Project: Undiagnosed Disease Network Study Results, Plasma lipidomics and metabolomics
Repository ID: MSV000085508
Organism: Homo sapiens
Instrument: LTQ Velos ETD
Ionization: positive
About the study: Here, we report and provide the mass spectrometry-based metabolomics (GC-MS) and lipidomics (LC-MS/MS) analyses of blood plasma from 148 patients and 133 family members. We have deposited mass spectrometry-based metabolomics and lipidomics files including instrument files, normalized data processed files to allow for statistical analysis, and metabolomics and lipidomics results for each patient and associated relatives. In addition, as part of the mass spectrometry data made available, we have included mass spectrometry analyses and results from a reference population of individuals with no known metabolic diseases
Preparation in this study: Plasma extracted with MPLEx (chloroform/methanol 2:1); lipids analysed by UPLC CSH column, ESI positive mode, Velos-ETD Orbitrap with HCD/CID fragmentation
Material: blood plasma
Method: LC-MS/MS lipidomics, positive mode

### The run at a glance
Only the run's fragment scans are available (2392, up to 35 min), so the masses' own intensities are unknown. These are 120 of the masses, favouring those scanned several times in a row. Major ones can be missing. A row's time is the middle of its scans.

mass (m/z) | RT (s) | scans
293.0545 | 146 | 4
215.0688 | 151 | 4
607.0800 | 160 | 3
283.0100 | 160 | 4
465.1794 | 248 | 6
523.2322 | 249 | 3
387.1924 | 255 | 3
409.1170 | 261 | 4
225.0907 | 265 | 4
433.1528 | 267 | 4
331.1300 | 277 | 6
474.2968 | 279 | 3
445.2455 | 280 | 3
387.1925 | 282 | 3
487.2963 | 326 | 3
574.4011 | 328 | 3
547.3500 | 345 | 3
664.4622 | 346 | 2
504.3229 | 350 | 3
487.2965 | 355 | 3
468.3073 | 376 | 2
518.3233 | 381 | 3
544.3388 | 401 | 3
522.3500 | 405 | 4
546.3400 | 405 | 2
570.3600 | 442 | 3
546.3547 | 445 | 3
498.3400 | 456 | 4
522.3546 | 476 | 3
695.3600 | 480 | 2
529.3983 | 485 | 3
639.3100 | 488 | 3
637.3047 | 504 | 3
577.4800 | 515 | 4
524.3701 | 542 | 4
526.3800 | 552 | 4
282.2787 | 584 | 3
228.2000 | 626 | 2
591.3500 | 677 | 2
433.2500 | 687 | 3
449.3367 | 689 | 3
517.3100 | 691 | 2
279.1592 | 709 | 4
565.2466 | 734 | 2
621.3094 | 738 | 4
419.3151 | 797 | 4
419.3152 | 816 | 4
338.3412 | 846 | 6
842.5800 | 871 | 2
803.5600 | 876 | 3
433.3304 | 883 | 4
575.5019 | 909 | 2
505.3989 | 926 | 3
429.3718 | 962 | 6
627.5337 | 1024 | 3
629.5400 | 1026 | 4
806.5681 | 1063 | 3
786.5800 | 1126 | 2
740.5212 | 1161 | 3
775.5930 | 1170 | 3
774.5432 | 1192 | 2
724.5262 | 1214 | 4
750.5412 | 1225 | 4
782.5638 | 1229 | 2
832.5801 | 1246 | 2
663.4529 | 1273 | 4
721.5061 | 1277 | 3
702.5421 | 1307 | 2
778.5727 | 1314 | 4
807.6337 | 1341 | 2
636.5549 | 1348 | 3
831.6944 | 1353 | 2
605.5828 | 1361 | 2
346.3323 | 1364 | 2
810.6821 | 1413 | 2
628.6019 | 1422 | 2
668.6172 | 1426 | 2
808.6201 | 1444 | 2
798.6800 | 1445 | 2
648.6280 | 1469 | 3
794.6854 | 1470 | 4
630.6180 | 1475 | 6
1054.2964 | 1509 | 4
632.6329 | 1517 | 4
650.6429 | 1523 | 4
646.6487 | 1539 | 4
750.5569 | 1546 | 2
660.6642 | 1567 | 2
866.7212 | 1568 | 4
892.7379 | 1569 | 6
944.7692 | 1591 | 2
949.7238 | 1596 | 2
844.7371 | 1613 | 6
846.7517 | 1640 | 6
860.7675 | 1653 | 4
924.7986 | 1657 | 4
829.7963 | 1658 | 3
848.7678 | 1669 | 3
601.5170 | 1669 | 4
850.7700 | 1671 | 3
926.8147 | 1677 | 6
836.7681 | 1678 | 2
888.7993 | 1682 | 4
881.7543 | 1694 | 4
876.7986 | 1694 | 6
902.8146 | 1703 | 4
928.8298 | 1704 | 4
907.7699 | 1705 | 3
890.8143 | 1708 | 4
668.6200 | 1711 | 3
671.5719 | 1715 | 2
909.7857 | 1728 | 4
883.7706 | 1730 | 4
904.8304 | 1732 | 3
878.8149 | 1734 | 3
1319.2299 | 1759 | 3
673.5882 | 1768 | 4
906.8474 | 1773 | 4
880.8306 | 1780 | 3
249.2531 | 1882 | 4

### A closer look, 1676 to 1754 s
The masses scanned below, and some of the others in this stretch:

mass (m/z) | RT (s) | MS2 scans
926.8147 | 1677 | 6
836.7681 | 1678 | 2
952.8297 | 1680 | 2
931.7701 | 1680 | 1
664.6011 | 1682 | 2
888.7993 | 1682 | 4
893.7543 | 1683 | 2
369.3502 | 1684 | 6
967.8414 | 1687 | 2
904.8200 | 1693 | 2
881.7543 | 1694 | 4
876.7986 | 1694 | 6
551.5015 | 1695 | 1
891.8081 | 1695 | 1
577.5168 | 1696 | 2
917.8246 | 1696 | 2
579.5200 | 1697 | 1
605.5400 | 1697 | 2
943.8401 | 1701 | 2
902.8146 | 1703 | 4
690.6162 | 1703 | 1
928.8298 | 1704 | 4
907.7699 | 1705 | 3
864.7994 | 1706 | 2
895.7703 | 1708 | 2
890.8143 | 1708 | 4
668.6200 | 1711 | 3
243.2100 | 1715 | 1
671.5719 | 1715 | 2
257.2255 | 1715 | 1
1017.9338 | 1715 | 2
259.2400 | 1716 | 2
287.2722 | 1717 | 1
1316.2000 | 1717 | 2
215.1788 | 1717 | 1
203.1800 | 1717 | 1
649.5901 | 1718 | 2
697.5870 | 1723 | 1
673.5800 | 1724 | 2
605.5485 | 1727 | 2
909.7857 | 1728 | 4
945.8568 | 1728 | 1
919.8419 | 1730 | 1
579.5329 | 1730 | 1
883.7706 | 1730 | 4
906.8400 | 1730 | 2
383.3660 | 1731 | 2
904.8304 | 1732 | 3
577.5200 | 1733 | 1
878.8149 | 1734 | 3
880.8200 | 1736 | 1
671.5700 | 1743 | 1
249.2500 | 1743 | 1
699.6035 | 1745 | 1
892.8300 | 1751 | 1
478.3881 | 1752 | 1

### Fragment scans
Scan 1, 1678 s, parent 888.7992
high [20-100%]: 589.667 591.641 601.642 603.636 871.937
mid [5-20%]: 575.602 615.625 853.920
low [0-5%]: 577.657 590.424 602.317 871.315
Ion formula probably C56H106NO6+.

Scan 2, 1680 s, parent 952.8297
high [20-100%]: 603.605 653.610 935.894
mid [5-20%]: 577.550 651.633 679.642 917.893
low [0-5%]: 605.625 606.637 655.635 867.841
Ion formula probably C61H110NO6+. Much of the strong signal is not assigned to this ion.

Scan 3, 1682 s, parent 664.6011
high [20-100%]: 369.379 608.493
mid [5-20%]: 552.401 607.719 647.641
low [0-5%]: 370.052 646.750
Ion formula probably C45H78NO2+. A better scan would help confirm this. Much of the strong signal is not assigned to this ion.

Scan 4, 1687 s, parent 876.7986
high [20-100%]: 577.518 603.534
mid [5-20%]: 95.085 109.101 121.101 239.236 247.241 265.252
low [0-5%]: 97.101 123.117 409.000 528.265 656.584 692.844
Level 3: TG 52:2 | C55H102O6 | [M+NH4]+. Only the total of carbons and double bonds is known.
Peak assignments: 603.534 = C39H71O4+ | 577.518 = C37H69O4+ | 265.252 = C18H33O+ | 247.241 = C18H31+ | 239.236 = C16H31O+ | 123.117 = C9H15+ | 121.101 = C9H13+ | 109.101 = C8H13+ | 97.101 = C7H13+ | 95.085 = C7H11+

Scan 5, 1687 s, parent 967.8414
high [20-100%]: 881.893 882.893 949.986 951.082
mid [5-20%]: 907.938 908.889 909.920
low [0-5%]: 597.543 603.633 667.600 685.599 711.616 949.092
Composition C61H111N2O6+; not identified further. This ion alone may not settle the call. Much of the strong signal is not assigned to this ion.

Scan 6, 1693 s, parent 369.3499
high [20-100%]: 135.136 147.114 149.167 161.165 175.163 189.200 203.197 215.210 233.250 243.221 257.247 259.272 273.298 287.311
Composition C27H45+; not identified further. A better scan would help confirm this. Much of the strong signal is not assigned to this ion.

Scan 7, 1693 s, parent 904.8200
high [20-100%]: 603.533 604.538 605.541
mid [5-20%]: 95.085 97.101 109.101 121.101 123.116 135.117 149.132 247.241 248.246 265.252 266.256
Composition C57H108NO6+; not identified further. What was isolated is the M+2 isotope of that ion.

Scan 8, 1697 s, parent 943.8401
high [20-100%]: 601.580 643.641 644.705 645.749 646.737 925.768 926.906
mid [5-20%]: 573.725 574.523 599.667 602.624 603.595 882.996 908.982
Ion formula probably C59H111N2O6+. This ion alone may not settle the call.

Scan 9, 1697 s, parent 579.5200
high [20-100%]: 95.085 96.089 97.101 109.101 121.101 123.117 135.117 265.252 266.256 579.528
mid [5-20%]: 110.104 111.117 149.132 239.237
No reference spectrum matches. No confident formula. By mass alone: 149.132 C11H17+, 135.117 C10H15+, 123.117 C9H15+, 121.101 C9H13+, 111.117 C8H15+, 109.101 C8H13+, 97.101 C7H13+, 95.085 C7H11+.

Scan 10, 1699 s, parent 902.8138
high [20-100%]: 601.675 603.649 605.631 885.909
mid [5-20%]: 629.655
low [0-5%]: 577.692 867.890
Ion formula probably C57H108NO6+.

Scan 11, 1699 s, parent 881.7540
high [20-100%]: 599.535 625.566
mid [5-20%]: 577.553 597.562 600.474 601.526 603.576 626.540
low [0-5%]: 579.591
This mass peaks at the same time as that of scan 4, and together they fit one molecule, C55H102O6, as [M+NH4]+ there and [M+Na]+ here. That would make the ion C55H102NaO6+.
Peak assignments: 599.535 = C38H72NaO3+ | 597.562 = C41H73O2+

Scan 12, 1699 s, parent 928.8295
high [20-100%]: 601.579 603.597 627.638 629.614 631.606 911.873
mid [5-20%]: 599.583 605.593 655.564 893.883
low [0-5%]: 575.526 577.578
Ion formula probably C59H110NO6+. A better scan would help confirm this.

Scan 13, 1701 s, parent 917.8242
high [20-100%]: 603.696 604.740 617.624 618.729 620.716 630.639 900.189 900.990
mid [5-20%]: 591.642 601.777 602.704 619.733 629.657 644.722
Ion formula probably C57H109N2O6+. This ion alone may not settle the call.

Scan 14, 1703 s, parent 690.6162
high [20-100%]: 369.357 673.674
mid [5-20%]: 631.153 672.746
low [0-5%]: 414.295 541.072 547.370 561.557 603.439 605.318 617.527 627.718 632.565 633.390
Ion formula probably C47H80NO2+.

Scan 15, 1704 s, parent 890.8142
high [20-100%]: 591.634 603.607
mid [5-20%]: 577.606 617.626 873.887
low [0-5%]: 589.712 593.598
Composition C56H108NO6+; not identified further. A better scan would help confirm this.

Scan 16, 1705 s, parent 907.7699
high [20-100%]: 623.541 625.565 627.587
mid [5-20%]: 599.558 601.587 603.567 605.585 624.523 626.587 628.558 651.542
Composition C57H104NaO6+; not identified further. A better scan would help confirm this.

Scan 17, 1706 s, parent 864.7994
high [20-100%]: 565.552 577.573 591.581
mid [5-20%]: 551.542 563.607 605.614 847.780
Ion formula probably C54H106NO6+.

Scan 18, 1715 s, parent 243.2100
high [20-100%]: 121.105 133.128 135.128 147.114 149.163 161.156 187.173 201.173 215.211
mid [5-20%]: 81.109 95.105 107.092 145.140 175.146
Composition C18H27+; not identified further. A better scan would help confirm this. Much of the strong signal is not assigned to this ion.

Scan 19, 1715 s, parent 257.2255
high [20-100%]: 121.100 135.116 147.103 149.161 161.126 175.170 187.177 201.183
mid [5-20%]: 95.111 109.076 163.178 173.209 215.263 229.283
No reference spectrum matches. No confident formula. By mass alone: 135.116 C10H15+.

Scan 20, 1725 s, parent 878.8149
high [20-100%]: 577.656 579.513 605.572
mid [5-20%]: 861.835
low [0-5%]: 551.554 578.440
Composition C55H108NO6+; not identified further. A better scan would help confirm this.

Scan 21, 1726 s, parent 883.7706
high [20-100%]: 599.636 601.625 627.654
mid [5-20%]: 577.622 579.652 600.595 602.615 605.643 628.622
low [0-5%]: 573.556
Composition C55H104NaO6+; not identified further. A better scan would help confirm this.

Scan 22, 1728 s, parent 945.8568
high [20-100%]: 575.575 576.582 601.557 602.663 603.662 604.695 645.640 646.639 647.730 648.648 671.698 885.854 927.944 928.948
Ion formula probably C59H113N2O6+. This ion alone may not settle the call. Confidence 0.83.
Peak assignments: 885.854 = C58H111NO4+• | 601.557 = C40H73O3+ | 575.575 = C39H75O2+

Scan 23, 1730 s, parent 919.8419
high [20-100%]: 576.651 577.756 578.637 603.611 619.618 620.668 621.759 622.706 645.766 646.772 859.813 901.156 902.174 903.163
Ion formula probably C57H111N2O6+. This ion alone may not settle the call.

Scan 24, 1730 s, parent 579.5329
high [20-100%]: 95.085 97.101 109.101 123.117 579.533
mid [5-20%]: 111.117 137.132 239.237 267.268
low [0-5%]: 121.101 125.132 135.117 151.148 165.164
Ion formula probably C37H71O4+.
Peak assignments: 579.533 = precursor | 267.268 = C18H35O+ | 239.237 = C16H31O+ | 165.164 = C12H21+ | 151.148 = C11H19+ | 137.132 = C10H17+ | 135.117 = C10H15+ | 125.132 = C9H17+ | 123.117 = C9H15+ | 121.101 = C9H13+ | 111.117 = C8H15+ | 109.101 = C8H13+ | 97.101 = C7H13+ | 95.085 = C7H11+

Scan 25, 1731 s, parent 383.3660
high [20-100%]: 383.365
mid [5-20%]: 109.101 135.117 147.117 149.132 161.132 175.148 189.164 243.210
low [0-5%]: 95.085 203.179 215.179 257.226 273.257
Composition C28H47+; not identified further. Confidence 1.00. Class: Steroids and steroid derivatives.
Peak assignments: 383.365 = precursor | 273.257 = C20H33+ | 257.226 = C19H29+ | 243.210 = C18H27+ | 215.179 = C16H23+ | 203.179 = C15H23+ | 189.164 = C14H21+ | 175.148 = C13H19+ | 161.132 = C12H17+ | 149.132 = C11H17+ | 147.117 = C11H15+ | 135.117 = C10H15+ | 109.101 = C8H13+ | 95.085 = C7H11+

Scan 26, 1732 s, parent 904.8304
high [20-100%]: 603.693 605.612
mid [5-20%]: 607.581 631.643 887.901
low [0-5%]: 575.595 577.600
Ion formula probably C57H110NO6+. A better scan would help confirm this. Confidence 0.86.

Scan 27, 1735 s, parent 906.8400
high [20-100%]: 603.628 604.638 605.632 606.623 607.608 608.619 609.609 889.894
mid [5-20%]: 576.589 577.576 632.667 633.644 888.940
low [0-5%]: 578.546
Ion formula probably C57H110NO6+. What was isolated is the M+2 isotope of that ion.

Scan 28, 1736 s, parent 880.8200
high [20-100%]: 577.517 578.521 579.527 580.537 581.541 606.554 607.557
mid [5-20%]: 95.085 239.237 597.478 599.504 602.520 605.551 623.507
Composition C55H108NO6+; not identified further. What was isolated is the M+2 isotope of that ion.

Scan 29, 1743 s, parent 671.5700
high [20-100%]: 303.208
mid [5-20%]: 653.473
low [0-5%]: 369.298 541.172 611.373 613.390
Tentatively the lipid CE 18:2 (C45H76O2, [M+Na]+). A better scan would help confirm this. Confidence 0.53.

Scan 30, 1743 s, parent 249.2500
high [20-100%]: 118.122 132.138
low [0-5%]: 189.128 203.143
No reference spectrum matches. No confident formula.

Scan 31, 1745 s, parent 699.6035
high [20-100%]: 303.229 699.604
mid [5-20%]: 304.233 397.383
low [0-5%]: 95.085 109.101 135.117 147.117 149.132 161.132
Likely SE 29:1/18:2, CCCCCC=CCC=CCCCCCCCC(=O)OC1CCC2(C)C(=CCC3C2CCC2(C)C(C(C)CCC(CC)C(C)C)CCC32)C1 or a close isomer (C47H80O2, [M+Na]+). Confidence 0.79. Class: Steroids and steroid derivatives.
Peak assignments: 699.604 = precursor | 397.383 = C29H49+ | 303.229 = C18H32NaO2+ | 161.132 = C12H17+ | 147.117 = C11H15+

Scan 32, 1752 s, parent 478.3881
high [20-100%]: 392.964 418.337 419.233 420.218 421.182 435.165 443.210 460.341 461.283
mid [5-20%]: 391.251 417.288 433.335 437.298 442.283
Ion formula probably C29H52NO4+. A better scan would help confirm this.

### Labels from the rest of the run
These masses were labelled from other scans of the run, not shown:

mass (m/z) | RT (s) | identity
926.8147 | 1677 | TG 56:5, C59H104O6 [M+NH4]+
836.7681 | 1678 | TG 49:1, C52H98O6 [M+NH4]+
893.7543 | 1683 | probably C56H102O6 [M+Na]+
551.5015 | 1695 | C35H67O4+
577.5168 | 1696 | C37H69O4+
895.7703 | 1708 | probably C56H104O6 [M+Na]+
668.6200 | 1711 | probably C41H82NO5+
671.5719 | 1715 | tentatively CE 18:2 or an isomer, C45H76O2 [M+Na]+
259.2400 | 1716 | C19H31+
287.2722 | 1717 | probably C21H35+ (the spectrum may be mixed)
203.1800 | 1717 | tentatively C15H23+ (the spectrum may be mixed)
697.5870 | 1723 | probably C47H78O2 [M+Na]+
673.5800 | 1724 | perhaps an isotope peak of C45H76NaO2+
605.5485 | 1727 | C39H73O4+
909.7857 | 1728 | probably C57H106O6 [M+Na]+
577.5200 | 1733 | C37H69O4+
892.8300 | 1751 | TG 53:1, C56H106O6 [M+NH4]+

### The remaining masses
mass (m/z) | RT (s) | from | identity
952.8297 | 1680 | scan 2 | tentatively C61H110NO6+ (the spectrum may be mixed)
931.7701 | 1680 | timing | probably [M+Na]+ of the molecule that gives 926.8147 (TG 56:5)
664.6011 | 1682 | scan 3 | tentatively C45H78NO2+ (the spectrum may be mixed)
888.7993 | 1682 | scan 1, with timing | probably [M+NH4]+ of the molecule that gives 893.7543 (C56H102O6)
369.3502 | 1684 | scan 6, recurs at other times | probably C27H45+ (the spectrum may be mixed) (perhaps background, or a peak's tail)
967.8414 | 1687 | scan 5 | probably C61H111N2O6+ (the spectrum may be mixed)
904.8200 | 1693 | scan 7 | perhaps an isotope peak of C57H108NO6+
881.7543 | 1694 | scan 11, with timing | probably [M+Na]+ of the molecule that gives 876.7986 (TG 52:2)
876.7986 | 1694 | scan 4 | TG 52:2, C55H102O6 [M+NH4]+
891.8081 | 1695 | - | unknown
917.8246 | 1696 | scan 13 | tentatively C57H109N2O6+
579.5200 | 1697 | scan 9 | unknown
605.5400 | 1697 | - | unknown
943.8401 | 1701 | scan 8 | tentatively C59H111N2O6+
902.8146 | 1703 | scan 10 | tentatively C57H108NO6+
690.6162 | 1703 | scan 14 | tentatively C47H80NO2+
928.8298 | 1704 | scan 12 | tentatively C59H110NO6+
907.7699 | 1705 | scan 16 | probably C57H104NaO6+
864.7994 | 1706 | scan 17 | tentatively C54H106NO6+
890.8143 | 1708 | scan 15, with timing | probably [M+NH4]+ of the molecule that gives 895.7703 (C56H104O6)
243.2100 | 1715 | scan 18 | probably C18H27+ (the spectrum may be mixed)
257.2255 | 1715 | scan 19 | unknown
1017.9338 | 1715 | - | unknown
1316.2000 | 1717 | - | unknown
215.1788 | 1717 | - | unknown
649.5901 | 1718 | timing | probably [M+H]+ of the molecule that gives 671.5719 (tentatively CE 18:2 or an isomer)
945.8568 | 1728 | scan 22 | tentatively C59H113N2O6+
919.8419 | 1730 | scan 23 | tentatively C57H111N2O6+
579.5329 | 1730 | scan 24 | tentatively C37H71O4+
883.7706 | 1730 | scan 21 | probably C55H104NaO6+
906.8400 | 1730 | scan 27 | perhaps an isotope peak of C57H110NO6+
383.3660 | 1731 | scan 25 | C28H47+
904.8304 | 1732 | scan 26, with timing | probably [M+NH4]+ of the molecule that gives 909.7857 (C57H106O6)
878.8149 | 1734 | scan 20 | probably C55H108NO6+
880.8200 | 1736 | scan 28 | perhaps an isotope peak of C55H108NO6+
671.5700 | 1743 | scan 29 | tentatively CE 18:2, C45H76O2 [M+Na]+
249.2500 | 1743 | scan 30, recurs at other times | unknown (perhaps background, or a peak's tail)
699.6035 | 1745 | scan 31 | likely SE 29:1/18:2 or an isomer, C47H80O2 [M+Na]+
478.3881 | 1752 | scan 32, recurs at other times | tentatively C29H52NO4+ (perhaps background, or a peak's tail)

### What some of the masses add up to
- At 1677 s, 2 masses probably come from one molecule, TG 56:5 (C59H104O6): 926.8147 [M+NH4]+ and 931.7701 [M+Na]+.
- At 1683 s, 2 masses probably come from one molecule, C56H102O6: 893.7543 [M+Na]+ and 888.7993 [M+NH4]+.
- At 1694 s, 2 masses probably come from one molecule, TG 52:2 (C55H102O6): 876.7986 [M+NH4]+ and 881.7543 [M+Na]+.
- At 1708 s, 2 masses probably come from one molecule, C56H104O6: 895.7703 [M+Na]+ and 890.8143 [M+NH4]+.
- At 1715 s, 2 masses probably come from one molecule, tentatively CE 18:2 or an isomer (C45H76O2): 671.5719 [M+Na]+ and 649.5901 [M+H]+.
- At 1728 s, 2 masses probably come from one molecule, C57H106O6: 909.7857 [M+Na]+ and 904.8304 [M+NH4]+.